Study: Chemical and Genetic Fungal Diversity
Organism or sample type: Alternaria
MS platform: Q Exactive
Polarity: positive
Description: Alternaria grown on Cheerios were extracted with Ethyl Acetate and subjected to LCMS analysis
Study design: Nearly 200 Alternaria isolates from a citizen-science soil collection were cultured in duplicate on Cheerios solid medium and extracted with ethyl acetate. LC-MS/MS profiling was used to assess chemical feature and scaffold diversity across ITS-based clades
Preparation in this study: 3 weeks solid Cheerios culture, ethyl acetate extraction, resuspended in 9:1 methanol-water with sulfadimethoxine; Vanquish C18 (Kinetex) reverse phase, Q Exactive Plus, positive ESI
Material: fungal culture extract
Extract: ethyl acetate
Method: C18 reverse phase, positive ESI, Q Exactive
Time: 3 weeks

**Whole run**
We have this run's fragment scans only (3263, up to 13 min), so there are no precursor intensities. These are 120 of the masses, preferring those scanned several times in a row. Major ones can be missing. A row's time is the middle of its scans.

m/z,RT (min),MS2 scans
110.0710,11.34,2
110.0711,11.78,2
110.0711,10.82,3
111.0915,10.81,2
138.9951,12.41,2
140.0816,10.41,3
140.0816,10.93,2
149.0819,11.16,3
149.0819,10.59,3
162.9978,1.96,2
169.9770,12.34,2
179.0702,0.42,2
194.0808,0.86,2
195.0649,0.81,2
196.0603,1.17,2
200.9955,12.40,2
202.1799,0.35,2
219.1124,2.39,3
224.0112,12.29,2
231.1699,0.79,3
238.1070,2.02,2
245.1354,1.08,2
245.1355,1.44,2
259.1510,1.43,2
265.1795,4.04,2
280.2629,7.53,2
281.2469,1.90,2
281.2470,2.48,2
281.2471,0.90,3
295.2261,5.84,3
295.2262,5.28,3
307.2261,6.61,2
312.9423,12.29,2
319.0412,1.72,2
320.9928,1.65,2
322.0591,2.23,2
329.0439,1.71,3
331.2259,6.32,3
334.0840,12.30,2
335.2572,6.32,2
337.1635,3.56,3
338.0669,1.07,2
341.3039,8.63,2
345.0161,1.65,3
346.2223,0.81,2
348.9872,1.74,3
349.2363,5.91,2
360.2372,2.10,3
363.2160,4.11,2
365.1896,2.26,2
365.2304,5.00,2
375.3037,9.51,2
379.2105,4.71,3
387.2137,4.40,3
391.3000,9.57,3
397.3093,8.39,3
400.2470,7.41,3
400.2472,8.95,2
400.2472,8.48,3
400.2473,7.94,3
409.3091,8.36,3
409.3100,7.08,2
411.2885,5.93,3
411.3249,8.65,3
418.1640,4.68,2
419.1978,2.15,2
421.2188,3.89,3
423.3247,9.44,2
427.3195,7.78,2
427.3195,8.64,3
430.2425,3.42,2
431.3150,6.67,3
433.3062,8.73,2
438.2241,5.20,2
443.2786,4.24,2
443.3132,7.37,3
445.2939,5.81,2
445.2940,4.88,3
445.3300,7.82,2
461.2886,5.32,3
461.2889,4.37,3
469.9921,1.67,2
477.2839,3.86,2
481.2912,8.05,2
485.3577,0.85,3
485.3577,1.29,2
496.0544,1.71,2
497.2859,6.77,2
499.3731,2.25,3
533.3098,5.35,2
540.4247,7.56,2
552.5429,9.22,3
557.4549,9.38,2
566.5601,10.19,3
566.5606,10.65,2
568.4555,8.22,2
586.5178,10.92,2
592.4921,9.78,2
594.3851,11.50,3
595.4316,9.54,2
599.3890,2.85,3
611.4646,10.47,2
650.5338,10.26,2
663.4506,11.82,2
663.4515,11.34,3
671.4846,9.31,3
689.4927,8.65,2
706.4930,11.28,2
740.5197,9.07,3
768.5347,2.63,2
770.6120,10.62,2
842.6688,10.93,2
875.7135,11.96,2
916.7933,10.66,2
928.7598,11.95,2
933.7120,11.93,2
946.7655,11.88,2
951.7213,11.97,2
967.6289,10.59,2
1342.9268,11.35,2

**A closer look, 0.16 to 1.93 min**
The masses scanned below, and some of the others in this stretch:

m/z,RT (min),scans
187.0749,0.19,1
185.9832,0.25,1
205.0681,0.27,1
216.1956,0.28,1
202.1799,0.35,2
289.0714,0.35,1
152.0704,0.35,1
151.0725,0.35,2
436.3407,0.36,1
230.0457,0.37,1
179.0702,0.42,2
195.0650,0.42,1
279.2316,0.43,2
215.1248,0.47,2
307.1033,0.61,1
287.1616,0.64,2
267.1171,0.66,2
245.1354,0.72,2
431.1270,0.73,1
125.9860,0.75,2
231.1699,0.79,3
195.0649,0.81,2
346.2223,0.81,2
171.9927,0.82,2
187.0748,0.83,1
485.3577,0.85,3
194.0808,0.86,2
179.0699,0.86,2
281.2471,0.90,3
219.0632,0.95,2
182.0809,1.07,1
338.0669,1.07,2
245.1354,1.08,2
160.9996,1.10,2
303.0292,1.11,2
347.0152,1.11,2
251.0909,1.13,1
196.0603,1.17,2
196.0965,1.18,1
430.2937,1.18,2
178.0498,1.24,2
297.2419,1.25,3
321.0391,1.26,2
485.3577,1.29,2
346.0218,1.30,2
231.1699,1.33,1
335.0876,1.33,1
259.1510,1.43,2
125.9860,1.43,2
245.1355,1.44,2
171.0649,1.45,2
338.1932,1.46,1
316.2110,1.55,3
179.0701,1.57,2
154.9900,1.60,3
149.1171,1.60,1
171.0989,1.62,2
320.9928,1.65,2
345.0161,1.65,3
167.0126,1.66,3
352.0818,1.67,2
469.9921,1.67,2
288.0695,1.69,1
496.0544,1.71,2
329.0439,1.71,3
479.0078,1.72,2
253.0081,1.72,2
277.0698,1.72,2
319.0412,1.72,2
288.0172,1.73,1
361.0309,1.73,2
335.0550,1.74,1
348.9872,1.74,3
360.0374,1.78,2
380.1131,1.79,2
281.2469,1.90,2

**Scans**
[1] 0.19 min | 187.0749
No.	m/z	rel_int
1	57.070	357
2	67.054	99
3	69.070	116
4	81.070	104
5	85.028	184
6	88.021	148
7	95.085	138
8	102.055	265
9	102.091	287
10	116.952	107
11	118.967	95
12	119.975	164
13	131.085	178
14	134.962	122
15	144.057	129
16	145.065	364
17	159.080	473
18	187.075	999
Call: Ion formula probably C12H11O2+.

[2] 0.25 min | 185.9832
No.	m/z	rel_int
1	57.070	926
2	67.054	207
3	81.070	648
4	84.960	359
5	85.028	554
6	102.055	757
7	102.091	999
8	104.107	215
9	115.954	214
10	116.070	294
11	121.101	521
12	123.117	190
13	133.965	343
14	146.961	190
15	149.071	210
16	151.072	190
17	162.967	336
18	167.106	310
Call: Likely inorganic or metal-containing ion. A better scan would help confirm this.

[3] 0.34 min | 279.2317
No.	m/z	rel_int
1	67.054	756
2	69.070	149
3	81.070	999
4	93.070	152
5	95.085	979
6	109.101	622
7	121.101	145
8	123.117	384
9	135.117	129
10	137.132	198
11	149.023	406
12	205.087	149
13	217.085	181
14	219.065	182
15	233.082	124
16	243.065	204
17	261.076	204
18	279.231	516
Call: The ion is C18H31O2+.
Assigned peaks: 67.054 C5H7+; 69.070 C5H9+; 81.070 C6H9+ (loss of C12H22O2); 93.070 C7H9+ (loss of C11H22O2); 95.085 C7H11+ (loss of C11H20O2); 109.101 C8H13+ (loss of C10H18O2); 123.117 C9H15+ (loss of C9H16O2); 135.117 C10H15+ (loss of C8H16O2); 137.132 C10H17+ (loss of C8H14O2); 279.231 C18H31O2+ precursor

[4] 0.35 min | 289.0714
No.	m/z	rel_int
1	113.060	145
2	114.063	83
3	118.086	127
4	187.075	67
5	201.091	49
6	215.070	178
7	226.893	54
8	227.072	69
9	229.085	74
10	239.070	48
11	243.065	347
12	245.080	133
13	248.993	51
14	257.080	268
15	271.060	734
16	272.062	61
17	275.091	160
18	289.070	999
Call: C15H13O6+; most likely C15H12O6 as [M+H]+. No structure assigned.
Assigned peaks: 187.075 C12H11O2+ (loss of C3H2O4); 201.091 C13H13O2+ (loss of C2O4); 215.070 C13H11O3+ (loss of C2H2O3); 243.065 C14H11O4+ (loss of CH2O2); 245.080 C14H13O4+ (loss of CO2); 271.060 C15H11O5+ (loss of H2O); 289.070 C15H13O6+ precursor
Structure candidates for C15H12O6 [M+H]+, most likely first: 0.20 Dehydroaltenusin, COc1cc(O)c2c(c1)C1=CC(=O)C(O)=CC1(C)OC2=O; 0.08 Alterlactone, COc1cc(O)c2c(c1)-c1cc(O)c(O)cc1COC2=O; 0.05 COc1cc(O)c2c(c1)C1(C=C(O)C(=O)C=C1C)OC2=O; 0.67 something else

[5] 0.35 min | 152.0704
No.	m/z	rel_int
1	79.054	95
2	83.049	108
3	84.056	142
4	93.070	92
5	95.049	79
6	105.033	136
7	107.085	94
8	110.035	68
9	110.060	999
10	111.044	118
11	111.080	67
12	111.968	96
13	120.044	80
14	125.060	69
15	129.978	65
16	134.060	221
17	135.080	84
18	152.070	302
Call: The ion is C8H10NO2+.
Assigned peaks: 79.054 C6H7+ (loss of C2H3NO2); 83.049 C5H7O+ (loss of C3H3NO); 93.070 C7H9+ (loss of CHNO2); 95.049 C6H7O+ (loss of C2H3NO); 105.033 C7H5O+ (loss of CH5NO); 110.060 C6H8NO+ (loss of C2H2O); 111.044 C6H7O2+ (loss of C2H3N); 120.044 C7H6NO+ (loss of CH4O); 125.060 C7H9O2+ (loss of HCN); 134.060 C8H8NO+ (loss of H2O); 152.070 C8H10NO2+ precursor

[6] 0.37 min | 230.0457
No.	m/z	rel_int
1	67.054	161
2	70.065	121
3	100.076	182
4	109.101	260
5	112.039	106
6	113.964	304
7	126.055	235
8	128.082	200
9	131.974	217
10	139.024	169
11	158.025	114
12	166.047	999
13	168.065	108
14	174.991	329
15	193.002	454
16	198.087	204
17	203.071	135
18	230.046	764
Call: C7H13NNaO4S+; most likely C7H13NO4S as [M+Na]+. No structure assigned. A better scan would help confirm this.
Assigned peaks: 67.054 C5H7+ (loss of C2H6NNaO4S); 70.065 C4H8N+ (loss of C3H5NaO4S); 100.076 C5H10NO+ (loss of C2H3NaO3S); 112.039 C5H6NO2+; 113.964 C3NO2S+; 126.055 C6H8NO2+; 131.974 C3H2NO3S+; 158.025 C4H9NNaO2S+ (loss of C3H4O2); 166.047 C6H9NNaO3+ (loss of CH4OS); 230.046 C7H13NNaO4S+ precursor

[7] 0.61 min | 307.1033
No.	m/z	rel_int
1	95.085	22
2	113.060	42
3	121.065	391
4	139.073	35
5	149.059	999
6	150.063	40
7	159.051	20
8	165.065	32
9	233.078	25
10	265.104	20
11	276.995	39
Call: Ion formula probably C13H15N4O5+.
Assigned peaks: 113.060 C6H9O2+ (loss of C7H6N4O3); 121.065 C8H9O+ (loss of C5H6N4O4); 149.059 C9H9O2+ (loss of C4H6N4O3)

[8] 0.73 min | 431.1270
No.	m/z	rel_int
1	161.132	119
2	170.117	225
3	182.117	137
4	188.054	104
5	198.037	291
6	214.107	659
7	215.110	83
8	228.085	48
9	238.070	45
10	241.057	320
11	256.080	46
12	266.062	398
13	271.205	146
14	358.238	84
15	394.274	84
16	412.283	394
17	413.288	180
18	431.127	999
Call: Low-mass fragments fit 170.117 C9H16NO2+, 161.132 C12H17+.

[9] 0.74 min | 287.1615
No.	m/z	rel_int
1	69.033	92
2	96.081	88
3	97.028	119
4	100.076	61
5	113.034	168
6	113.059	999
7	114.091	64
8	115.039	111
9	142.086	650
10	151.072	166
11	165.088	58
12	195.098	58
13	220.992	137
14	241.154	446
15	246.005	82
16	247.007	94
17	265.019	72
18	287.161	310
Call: Low-mass fragments fit 142.086 C7H12NO2+, 115.039 C5H7O3+, 114.091 C6H12NO+, 113.059 C6H9O2+, 113.034 C4H5N2O2+, 100.076 C5H10NO+, 97.028 C5H5O2+, 96.081 C6H10N+, 69.033 C4H5O+.

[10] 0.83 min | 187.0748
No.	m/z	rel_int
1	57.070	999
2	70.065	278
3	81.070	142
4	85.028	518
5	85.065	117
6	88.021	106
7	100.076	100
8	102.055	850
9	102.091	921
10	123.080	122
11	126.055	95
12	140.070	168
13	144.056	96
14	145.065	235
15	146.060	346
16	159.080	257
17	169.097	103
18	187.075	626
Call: Neutral losses: CO to 159.080, C2H2O to 145.065. Low-mass fragments fit 123.080 C8H11O+, 81.070 C6H9+, 70.065 C4H8N+, 57.070 C4H9+.

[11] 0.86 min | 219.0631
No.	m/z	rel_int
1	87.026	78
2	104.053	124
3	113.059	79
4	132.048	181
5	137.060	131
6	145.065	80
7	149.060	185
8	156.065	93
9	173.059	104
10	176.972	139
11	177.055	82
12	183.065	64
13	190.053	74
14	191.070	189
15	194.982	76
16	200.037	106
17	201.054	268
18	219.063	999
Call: Low-mass fragments fit 156.065 C7H10NO3+, 137.060 C8H9O2+, 113.059 C6H9O2+.

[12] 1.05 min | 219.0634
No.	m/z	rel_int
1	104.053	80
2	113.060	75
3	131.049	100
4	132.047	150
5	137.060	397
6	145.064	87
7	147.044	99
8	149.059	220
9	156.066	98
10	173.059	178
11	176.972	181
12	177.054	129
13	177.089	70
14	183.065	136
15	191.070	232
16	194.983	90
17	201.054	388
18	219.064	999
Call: The ion is C12H11O4+.
Assigned peaks: 131.049 C9H7O+ (loss of C3H4O3); 137.060 C8H9O2+ (loss of C4H2O2); 145.064 C10H9O+ (loss of C2H2O3); 147.044 C9H7O2+ (loss of C3H4O2); 149.059 C9H9O2+ (loss of C3H2O2); 173.059 C11H9O2+ (loss of CH2O2); 177.054 C10H9O3+ (loss of C2H2O); 191.070 C11H11O3+ (loss of CO); 201.054 C12H9O3+ (loss of H2O); 219.064 C12H11O4+ precursor

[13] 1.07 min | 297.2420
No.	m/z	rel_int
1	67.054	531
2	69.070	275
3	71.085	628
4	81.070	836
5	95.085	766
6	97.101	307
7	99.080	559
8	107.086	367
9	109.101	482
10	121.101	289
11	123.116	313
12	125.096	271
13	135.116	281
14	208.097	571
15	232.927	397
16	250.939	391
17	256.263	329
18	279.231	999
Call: The ion is C18H33O3+.
Assigned peaks: 67.054 C5H7+; 69.070 C5H9+; 71.085 C5H11+; 81.070 C6H9+; 95.085 C7H11+; 97.101 C7H13+; 99.080 C6H11O+ (loss of C12H22O2); 107.086 C8H11+ (loss of C10H22O3); 109.101 C8H13+ (loss of C10H20O3); 123.116 C9H15+ (loss of C9H18O3); 125.096 C8H13O+ (loss of C10H20O2); 135.116 C10H15+ (loss of C8H18O3); 279.231 C18H31O2+ (loss of H2O)

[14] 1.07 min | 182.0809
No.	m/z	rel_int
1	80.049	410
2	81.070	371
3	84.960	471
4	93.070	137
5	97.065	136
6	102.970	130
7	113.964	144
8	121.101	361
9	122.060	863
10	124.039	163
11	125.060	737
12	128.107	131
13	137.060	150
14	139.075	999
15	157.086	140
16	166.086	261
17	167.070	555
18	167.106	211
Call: C9H12NO3+; most likely C9H11NO3 as [M+H]+. No structure assigned.
Assigned peaks: 80.049 C5H6N+ (loss of C4H6O3); 81.070 C6H9+ (loss of C3H3NO3); 93.070 C7H9+ (loss of C2H3NO3); 97.065 C6H9O+ (loss of C3H3NO2); 122.060 C7H8NO+ (loss of C2H4O2); 124.039 C6H6NO2+ (loss of C3H6O); 125.060 C7H9O2+ (loss of C2H3NO); 137.060 C8H9O2+ (loss of CH3NO); 139.075 C8H11O2+ (loss of HNCO)

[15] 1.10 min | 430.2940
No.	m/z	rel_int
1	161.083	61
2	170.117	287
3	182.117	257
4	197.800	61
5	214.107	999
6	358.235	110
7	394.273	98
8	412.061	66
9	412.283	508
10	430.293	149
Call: Level 3: C26H39NO4 | [M+H]+ | CCC(C)c1c(O)c(C(=O)C2C3C(C)CC(C)CC3C=CC2C2(C)OC2C)c(O)n1C or isomer.
Assigned peaks: 170.117 C9H16NO2+; 182.117 C10H16NO2+; 214.107 C10H16NO4+; 394.273 C26H36NO2+ (loss of 2 H2O); 412.283 C26H38NO3+ (loss of H2O); 430.293 C26H40NO4+ precursor

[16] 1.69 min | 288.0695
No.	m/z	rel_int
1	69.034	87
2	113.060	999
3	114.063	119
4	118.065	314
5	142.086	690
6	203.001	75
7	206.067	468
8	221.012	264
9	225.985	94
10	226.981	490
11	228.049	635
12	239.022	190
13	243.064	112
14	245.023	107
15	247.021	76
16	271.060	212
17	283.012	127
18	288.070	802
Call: Neutral losses: C2H4O2 to 228.049. Low-mass fragments fit 142.086 C7H12NO2+, 118.065 C8H8N+, 113.060 C6H9O2+, 69.034 C4H5O+.

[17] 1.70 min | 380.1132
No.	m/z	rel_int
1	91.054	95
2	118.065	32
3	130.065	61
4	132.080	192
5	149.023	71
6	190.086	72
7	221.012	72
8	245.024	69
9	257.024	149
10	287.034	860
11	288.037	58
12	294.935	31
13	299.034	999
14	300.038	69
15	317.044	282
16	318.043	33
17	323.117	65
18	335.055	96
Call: Low-mass fragments fit 132.080 C9H10N+, 130.065 C9H8N+, 91.054 C7H7+. Ranked ion formulas (unconfirmed): C16H23NNaO6S+, score 0.10.

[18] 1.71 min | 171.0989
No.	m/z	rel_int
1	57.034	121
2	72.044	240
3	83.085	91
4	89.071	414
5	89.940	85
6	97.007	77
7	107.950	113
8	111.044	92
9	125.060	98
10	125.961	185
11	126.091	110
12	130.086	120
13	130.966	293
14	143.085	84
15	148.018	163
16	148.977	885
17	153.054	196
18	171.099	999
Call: Low-mass fragments fit 130.086 C6H12NO2+, 126.091 C7H12NO+, 125.060 C7H9O2+, 111.044 C6H7O2+.

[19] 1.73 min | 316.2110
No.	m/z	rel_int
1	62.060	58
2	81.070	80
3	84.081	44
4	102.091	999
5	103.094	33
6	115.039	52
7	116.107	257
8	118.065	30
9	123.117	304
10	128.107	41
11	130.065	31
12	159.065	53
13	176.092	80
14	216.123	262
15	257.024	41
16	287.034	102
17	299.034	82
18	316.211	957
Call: Tentatively COC(=O)CCC(=O)OCCN1C(C)(C)CC(O)CC1(C)C or a related isomer (C16H29NO5, [M+H]+).
Assigned peaks: 62.060 C2H8NO+; 81.070 C6H9+; 84.081 C5H10N+; 102.091 C5H12NO+; 115.039 C5H7O3+; 116.107 C6H14NO+; 123.117 C9H15+ (loss of C7H15NO5); 128.107 C7H14NO+ (loss of C9H16O4); 159.065 C7H11O4+ (loss of C9H19NO); 176.092 C7H14NO4+ (loss of C9H16O); 216.123 C10H18NO4+ (loss of C6H12O); 316.211 C16H30NO5+ precursor
Structure candidates for C16H29NO5 [M+H]+, most likely first: 0.17 COC(=O)CCC(=O)OCCN1C(C)(C)CC(O)CC1(C)C; 0.06 C=C(CC(=O)OC)OOCCN1C(C)(C)CC(O)CC1(C)C; 0.05 COC(=O)CCC(=O)OCCN1C(C)(C)CCC(O)C1(C)C; 0.03 COC(=O)CCC(=O)OC1CC(C)(C)N(CCO)C(C)(C)C1 (in silico); 0.69 something else

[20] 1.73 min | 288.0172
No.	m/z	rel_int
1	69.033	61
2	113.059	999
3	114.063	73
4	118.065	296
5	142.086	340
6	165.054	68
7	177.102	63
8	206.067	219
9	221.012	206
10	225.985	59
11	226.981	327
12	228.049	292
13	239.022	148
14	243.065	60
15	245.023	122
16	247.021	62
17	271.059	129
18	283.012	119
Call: Low-mass fragments fit 118.065 C8H8N+, 113.059 C6H9O2+, 69.033 C4H5O+.

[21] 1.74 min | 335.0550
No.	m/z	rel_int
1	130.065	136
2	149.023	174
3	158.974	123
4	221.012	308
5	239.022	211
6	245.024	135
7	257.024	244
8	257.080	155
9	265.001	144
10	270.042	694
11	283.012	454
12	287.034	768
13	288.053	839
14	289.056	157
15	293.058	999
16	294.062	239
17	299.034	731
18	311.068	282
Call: C13H17Cl2N2O4+; most likely C13H16Cl2N2O4 as [M+H]+. No structure assigned.
Assigned peaks: 130.065 C9H8N+; 149.023 C8H5O3+ (loss of C5H12Cl2N2O); 239.022 C10H8ClN2O3+; 245.024 C10H11Cl2N2O+ (loss of C3H6O3); 257.024 C11H11Cl2N2O+ (loss of C2H6O3); 257.080 C12H16ClNO3+•; 287.034 C12H13Cl2N2O2+ (loss of CH4O2); 293.058 C12H17Cl2NO3+•; 299.034 C13H13Cl2N2O2+ (loss of 2 H2O)
Structure candidates for C13H16Cl2N2O4 [M+H]+, most likely first: 0.50 CC(=O)Nc1ccc(C(O)C(CO)NC(=O)C(Cl)Cl)cc1; 0.50 something else

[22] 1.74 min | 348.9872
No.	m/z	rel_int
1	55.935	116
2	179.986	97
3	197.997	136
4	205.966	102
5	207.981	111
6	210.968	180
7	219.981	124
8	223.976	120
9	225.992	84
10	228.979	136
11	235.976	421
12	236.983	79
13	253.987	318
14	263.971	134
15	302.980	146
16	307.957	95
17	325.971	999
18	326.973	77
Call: Likely inorganic or metal-containing ion.

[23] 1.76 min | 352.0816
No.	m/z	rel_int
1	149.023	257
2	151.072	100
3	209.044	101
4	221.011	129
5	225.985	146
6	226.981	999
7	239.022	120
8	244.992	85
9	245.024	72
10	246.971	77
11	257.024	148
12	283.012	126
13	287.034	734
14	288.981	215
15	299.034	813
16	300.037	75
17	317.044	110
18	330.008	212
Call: Appears at about the same time as scan 21, and together they fit one molecule, C13H16Cl2N2O4, as [M+H]+ there and [M+NH4]+ here. The ion is then C13H20Cl2N3O4+.
Assigned peaks: 149.023 C8H5O3+; 221.011 C7H9Cl2N3O+•; 239.022 C9H13Cl2O3+ (loss of C4H7N3O); 245.024 C10H11Cl2N2O+ (loss of C3H9NO3); 257.024 C11H11Cl2N2O+; 283.012 C8H11Cl2N3O4+•; 287.034 C12H13Cl2N2O2+; 299.034 C13H13Cl2N2O2+ (loss of 2 H2O + NH3); 317.044 C13H15Cl2N2O3+ (loss of H2O + NH3)

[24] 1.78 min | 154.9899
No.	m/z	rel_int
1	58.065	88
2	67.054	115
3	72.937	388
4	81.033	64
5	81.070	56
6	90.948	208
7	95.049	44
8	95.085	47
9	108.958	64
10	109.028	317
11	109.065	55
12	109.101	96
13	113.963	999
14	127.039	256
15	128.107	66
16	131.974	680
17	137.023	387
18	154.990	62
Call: Probably not a sample metabolite as such: iron adduct ion, FeC4H7N2O+.

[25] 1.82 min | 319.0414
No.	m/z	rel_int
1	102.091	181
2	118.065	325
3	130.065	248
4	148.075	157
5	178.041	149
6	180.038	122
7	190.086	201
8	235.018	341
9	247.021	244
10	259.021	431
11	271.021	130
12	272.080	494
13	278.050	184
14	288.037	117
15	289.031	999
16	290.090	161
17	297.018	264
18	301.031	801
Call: Likely metal adduct ion.

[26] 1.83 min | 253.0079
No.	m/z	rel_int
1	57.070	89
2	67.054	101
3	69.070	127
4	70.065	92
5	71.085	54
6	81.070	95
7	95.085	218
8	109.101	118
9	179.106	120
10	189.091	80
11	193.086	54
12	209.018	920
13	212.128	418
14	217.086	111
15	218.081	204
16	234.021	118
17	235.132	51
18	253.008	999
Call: Ion formula probably C5H11NaO8P+. The call may need more than this one scan.

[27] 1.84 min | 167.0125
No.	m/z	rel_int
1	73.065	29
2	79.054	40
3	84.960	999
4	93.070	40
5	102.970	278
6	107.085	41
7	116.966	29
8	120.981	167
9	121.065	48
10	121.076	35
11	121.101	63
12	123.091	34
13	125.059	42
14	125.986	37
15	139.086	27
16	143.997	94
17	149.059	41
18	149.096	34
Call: Likely inorganic or metal-containing ion.

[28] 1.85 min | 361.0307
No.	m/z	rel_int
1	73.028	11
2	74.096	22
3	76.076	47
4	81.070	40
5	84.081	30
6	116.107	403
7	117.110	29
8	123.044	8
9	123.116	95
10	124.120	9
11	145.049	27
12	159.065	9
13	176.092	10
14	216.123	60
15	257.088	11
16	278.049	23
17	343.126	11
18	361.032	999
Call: Low-mass fragments fit 123.116 C9H15+, 116.107 C6H14NO+, 84.081 C5H10N+, 81.070 C6H9+, 76.076 C3H10NO+, 74.096 C4H12N+.

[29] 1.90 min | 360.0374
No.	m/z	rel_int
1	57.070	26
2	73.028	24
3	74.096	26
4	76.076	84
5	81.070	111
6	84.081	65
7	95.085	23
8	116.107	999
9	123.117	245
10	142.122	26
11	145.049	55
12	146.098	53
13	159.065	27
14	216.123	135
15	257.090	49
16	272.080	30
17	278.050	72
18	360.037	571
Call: Low-mass fragments fit 145.049 C6H9O4+, 123.117 C9H15+, 116.107 C6H14NO+, 84.081 C5H10N+, 81.070 C6H9+, 76.076 C3H10NO+.

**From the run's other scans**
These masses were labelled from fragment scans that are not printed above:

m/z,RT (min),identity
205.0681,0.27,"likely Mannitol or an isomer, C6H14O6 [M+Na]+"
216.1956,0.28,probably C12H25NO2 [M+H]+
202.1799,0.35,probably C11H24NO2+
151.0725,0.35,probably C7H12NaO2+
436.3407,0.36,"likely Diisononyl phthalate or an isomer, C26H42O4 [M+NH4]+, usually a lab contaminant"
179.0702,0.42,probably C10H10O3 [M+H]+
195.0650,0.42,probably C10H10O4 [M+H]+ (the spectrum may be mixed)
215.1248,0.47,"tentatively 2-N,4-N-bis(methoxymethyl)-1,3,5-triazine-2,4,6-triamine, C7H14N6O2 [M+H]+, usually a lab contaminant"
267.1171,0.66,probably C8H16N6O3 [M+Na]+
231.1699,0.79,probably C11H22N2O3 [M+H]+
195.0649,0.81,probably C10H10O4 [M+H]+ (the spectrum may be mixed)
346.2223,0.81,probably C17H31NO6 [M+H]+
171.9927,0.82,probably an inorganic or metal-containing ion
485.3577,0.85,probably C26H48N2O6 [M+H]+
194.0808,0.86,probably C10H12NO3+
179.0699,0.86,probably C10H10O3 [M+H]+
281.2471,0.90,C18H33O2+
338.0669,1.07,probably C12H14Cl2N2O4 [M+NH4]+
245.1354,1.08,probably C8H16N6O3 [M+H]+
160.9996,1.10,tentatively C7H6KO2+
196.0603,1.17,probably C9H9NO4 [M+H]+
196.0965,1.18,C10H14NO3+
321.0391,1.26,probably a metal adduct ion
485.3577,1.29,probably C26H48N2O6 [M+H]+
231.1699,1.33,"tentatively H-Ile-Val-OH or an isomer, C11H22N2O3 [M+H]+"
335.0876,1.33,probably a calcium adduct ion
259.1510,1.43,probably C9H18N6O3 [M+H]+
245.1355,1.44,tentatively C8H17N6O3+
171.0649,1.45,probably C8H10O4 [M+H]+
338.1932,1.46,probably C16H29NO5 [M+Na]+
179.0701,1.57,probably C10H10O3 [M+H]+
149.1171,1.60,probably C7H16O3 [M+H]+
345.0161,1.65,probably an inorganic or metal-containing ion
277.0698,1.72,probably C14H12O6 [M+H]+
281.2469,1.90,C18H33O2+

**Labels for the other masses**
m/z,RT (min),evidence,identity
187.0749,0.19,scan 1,tentatively C12H11O2+
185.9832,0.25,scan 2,probably an inorganic or metal-containing ion
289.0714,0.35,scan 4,probably C15H12O6 [M+H]+
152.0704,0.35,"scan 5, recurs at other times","C8H10NO2+ (perhaps background, or a peak's tail)"
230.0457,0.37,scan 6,probably C7H13NO4S [M+Na]+
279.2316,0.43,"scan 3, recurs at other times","C18H31O2+ (perhaps background, or a peak's tail)"
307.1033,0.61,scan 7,tentatively C13H15N4O5+
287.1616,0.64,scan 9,not assigned
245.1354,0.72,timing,probably [M+H]+ of the molecule that gives 267.1171 (C8H16N6O3)
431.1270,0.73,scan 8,not assigned
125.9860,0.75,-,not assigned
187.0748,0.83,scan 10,not assigned
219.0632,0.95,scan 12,C12H11O4+
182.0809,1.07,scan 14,probably C9H11NO3 [M+H]+
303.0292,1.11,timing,probably [M+H-H2O]+ of the molecule that gives 338.0669 (C12H14Cl2N2O4)
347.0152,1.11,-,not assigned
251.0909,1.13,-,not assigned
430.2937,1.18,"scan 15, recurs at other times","tentatively CCC(C)c1c(O)c(C(=O)C2C3C(C)CC(C)CC3C=CC2C2(C)OC2C)c(O)n1C or an isomer, C26H39NO4 [M+H]+ (perhaps background, or a peak's tail)"
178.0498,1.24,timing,probably [M+H-H2O]+ of the molecule that gives 196.0603 (C9H9NO4)
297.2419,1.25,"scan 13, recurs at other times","C18H33O3+ (perhaps background, or a peak's tail)"
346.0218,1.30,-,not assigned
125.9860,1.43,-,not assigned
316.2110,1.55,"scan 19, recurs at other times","tentatively COC(=O)CCC(=O)OCCN1C(C)(C)CC(O)CC1(C)C or an isomer, C16H29NO5 [M+H]+, usually a lab contaminant (perhaps background, or a peak's tail)"
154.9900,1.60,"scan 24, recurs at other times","probably an iron adduct ion (perhaps background, or a peak's tail)"
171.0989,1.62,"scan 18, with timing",probably [M+Na]+ of the molecule that gives 149.1171 (C7H16O3)
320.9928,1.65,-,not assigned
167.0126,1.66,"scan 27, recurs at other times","probably an inorganic or metal-containing ion (perhaps background, or a peak's tail)"
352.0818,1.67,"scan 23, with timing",probably [M+NH4]+ of the molecule that gives 335.0550 (C13H16Cl2N2O4)
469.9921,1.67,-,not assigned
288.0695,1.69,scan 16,not assigned
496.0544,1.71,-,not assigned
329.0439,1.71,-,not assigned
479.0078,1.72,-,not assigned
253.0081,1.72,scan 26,tentatively C5H11NaO8P+
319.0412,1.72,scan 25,probably a metal adduct ion
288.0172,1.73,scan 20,not assigned
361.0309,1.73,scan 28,not assigned
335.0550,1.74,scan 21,probably C13H16Cl2N2O4 [M+H]+
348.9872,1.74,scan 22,probably an inorganic or metal-containing ion
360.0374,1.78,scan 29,not assigned
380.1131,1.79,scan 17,not assigned

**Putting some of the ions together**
- At 0.66 min, 2 masses probably come from one molecule, C8H16N6O3: 267.1171 [M+Na]+ and 245.1354 [M+H]+.
- At 1.07 min, 2 masses probably come from one molecule, C12H14Cl2N2O4: 338.0669 [M+NH4]+ and 303.0292 [M+H-H2O]+.
- At 1.17 min, 2 masses probably come from one molecule, C9H9NO4: 196.0603 [M+H]+ and 178.0498 [M+H-H2O]+.
- At 1.60 min, 2 masses probably come from one molecule, C7H16O3: 149.1171 [M+H]+ and 171.0989 [M+Na]+.
- At 1.74 min, 2 masses probably come from one molecule, C13H16Cl2N2O4: 335.0550 [M+H]+ and 352.0818 [M+NH4]+.